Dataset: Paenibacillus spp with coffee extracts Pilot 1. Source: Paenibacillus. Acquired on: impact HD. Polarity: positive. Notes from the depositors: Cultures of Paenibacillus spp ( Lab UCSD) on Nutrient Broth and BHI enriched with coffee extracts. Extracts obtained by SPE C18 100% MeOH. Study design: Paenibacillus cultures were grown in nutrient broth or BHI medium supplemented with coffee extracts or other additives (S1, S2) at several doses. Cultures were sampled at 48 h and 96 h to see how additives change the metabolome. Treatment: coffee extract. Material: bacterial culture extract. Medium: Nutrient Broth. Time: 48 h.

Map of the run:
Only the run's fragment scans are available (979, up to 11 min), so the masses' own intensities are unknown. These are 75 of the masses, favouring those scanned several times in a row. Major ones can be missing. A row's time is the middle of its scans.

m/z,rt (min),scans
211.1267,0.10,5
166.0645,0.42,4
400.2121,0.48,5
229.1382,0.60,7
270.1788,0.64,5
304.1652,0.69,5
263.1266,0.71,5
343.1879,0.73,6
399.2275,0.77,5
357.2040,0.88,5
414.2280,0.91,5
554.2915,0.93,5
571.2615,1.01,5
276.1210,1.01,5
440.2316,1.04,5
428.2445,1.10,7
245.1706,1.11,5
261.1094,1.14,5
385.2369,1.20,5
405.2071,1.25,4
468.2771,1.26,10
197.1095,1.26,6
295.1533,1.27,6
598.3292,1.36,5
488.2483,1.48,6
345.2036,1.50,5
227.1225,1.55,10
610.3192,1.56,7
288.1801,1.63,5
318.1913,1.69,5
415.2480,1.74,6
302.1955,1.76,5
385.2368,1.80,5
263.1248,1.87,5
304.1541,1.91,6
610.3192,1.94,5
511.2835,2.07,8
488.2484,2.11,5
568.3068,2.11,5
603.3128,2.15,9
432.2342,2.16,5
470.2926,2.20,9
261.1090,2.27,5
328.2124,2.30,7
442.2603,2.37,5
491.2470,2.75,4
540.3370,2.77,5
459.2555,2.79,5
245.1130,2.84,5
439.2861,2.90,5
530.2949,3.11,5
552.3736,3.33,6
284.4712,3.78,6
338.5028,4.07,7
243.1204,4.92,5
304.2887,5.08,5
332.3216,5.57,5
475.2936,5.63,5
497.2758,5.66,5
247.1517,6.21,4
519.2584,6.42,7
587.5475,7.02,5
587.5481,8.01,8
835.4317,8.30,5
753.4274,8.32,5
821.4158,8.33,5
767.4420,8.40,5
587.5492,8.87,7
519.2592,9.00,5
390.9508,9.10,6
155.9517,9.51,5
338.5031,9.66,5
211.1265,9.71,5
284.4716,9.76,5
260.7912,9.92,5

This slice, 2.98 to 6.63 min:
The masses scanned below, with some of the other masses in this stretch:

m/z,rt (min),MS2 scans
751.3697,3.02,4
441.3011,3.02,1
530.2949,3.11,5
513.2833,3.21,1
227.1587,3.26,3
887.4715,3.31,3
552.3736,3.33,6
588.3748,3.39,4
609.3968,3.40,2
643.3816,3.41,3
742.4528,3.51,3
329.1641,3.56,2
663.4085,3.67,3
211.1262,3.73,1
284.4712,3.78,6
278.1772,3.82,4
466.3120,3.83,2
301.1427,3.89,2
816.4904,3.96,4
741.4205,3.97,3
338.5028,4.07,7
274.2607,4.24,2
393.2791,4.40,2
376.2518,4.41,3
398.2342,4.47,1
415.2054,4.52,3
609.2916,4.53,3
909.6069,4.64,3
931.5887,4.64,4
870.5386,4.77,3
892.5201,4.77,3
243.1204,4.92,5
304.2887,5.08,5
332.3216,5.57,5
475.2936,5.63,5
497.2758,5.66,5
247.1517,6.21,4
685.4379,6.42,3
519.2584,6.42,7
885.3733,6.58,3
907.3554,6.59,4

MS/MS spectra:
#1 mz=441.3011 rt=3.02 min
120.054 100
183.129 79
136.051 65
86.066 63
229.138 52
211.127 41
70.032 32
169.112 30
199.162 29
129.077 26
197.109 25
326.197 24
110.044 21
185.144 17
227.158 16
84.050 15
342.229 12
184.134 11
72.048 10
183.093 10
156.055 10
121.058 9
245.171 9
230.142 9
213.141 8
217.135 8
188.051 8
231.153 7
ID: Small ions: 156.055 C9H6N3+.

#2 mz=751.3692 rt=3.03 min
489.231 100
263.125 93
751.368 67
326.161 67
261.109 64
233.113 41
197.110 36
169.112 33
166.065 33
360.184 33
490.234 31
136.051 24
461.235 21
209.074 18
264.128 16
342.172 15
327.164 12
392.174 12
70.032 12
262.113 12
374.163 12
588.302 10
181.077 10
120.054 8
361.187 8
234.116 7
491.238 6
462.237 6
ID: Ion formula probably C38H51N6O10+. The call may need more than this one scan.
Ranked candidates for C38H50N6O10 [M+H]+: CC(C)C(NC(=O)C1CCCN1C(=O)C(N)Cc1ccc(O)cc1)C(=O)NC(CCC(=O)O)C(=O)N1CCCC1C(=O)NC(Cc1ccccc1)C(=O)O (42%) | not listed (58%)
Fragment ions: 751.368 C38H51N6O10+ precursor | 588.302 C29H42N5O8+ | 489.231 C19H33N6O9+ | 461.235 C18H33N6O8+ | 342.172 C21H20N5+ | 233.113 C9H17N2O5+ | 181.077 C12H9N2+ | 166.065 C12H8N+

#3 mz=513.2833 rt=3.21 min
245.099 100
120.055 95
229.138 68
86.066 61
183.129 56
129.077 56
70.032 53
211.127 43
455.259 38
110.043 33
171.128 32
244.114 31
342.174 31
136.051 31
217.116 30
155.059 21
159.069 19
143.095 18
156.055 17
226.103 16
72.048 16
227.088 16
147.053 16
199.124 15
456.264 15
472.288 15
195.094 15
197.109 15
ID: Small ions: 156.055 C9H6N3+.

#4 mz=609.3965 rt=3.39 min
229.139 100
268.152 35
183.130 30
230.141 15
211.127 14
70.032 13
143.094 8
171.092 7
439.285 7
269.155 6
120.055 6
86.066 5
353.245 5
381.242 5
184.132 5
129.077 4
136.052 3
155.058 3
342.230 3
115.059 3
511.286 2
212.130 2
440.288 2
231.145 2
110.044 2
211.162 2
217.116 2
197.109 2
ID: Small ions: 171.092 C11H11N2+.

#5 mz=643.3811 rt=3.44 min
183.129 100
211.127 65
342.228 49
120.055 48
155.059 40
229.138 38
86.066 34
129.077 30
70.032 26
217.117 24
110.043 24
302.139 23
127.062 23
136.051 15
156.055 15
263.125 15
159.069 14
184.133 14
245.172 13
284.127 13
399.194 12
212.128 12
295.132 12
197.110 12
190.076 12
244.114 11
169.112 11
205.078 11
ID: Small ions: 156.055 C9H6N3+.

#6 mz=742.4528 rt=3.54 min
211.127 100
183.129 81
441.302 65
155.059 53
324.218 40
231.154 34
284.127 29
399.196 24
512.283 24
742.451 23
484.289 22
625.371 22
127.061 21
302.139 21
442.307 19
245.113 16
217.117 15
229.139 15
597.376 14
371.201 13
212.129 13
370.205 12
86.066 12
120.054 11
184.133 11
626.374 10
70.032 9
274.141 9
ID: Ion formula probably C38H60N7O8+. The call may need more than this one scan.
Ranked candidates for C38H59N7O8 [M+H]+: CCC(C)C(NC(=O)C(NC(=O)C1CCCN1C(=O)C(Cc1ccccc1)NC(=O)C1CCCN1C(=O)CN)C(C)CC)C(=O)NC(C(=O)O)C(C)C (11%) | CCC(C)C(NC(=O)C1CCCN1C(=O)C(Cc1ccccc1)NC(=O)C1CCCN1C(=O)CN)C(=O)NC(CC(C)C)C(=O)NC(C(=O)O)C(C)C (6%) | not listed (83%)
Fragment ions: 742.451 C38H60N7O8+ precursor | 512.283 C22H38N7O7+ | 399.196 C27H27O3+ | 371.201 C26H27O2+ | 370.205 C11H28N7O7+ | 284.127 C17H18NO3+ | 274.141 C12H16N7O+ | 127.061 C4H7N4O+

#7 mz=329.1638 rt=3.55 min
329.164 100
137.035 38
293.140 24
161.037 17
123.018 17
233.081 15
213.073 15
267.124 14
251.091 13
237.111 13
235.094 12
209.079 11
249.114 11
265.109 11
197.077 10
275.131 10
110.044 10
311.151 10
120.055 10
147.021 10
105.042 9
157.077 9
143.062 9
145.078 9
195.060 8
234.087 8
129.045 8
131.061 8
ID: Likely calcium adduct ion: CaC16H28NO2Na+.

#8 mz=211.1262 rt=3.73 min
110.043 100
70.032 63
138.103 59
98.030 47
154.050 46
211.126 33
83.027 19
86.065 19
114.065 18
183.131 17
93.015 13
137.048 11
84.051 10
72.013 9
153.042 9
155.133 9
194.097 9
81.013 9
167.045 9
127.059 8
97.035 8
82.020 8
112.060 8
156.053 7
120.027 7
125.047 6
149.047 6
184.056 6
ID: No confident match or formula.

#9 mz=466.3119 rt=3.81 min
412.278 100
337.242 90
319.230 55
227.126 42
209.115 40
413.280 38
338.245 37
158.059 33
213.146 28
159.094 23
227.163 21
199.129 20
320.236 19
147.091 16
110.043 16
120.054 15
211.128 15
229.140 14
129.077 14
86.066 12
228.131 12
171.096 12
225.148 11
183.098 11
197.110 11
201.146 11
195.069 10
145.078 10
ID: Precursor loses 3 H2O to 412.278. Small ions: 147.091 C9H11N2+.

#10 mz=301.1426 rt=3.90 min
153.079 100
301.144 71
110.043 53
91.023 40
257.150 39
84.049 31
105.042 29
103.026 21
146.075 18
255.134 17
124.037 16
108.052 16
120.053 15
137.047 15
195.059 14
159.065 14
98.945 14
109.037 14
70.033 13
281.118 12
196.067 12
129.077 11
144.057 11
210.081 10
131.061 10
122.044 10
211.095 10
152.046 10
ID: Not annotated.

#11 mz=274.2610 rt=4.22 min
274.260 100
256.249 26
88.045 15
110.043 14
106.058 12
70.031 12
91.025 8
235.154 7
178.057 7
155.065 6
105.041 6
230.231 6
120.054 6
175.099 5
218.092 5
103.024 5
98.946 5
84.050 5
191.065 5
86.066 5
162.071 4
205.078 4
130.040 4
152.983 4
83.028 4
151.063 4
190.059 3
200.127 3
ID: Precursor loses H2O to 256.249.

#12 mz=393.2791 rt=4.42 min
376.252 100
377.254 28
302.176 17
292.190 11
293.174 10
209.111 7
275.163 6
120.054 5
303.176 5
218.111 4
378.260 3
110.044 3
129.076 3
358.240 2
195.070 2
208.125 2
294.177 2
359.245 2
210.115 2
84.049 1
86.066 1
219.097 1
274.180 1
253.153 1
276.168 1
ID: Ranked ion formulas (unconfirmed): C19H41N2O4S+, score 0.40. Precursor loses NH3 to 376.252.

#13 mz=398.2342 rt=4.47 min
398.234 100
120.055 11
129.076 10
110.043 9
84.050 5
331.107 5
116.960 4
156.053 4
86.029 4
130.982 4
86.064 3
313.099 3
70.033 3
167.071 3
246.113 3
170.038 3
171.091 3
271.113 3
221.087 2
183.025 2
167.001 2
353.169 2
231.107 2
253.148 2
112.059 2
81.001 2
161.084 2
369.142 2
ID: Ion formula probably C24H32NO4+. A better scan would help confirm this.

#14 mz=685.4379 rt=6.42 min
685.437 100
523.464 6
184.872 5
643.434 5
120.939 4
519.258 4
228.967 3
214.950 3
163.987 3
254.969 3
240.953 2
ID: Ion formula C42H63NaO4P+; adduct and structure open. Another ion of the same compound would help confirm this.

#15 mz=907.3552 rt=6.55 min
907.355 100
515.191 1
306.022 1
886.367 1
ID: Ion formula probably C42H60NaO20+. A better scan would help confirm this.
Fragment ions: 907.355 C42H60NaO20+ precursor | 306.022 C10H10O11+•

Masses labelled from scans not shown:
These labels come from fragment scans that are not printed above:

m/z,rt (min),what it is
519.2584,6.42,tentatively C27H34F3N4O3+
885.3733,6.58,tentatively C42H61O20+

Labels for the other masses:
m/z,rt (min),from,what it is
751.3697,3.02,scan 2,tentatively C38H51N6O10+
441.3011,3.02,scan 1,unlabelled
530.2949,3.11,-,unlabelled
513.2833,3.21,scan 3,unlabelled
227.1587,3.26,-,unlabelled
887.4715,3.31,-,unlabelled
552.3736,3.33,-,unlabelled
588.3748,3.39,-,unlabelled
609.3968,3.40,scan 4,unlabelled
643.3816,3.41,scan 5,unlabelled
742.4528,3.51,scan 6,tentatively C38H60N7O8+
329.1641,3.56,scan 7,probably a calcium adduct ion
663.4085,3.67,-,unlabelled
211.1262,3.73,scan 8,unlabelled
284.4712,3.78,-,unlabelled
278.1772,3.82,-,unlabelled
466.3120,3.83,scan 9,unlabelled
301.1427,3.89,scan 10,unlabelled
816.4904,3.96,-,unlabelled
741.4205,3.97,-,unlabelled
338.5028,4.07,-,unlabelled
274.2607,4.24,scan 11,unlabelled
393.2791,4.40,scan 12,unlabelled
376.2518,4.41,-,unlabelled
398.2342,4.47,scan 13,tentatively C24H32NO4+
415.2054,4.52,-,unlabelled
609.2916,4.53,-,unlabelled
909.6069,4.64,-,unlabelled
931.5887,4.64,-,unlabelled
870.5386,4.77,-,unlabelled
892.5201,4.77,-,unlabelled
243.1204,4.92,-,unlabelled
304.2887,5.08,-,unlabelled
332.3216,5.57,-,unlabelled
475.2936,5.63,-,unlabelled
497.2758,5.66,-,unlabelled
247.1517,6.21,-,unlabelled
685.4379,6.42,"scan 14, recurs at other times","probably C42H63NaO4P+ (perhaps background, or a peak's tail)"
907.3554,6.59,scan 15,tentatively C42H60NaO20+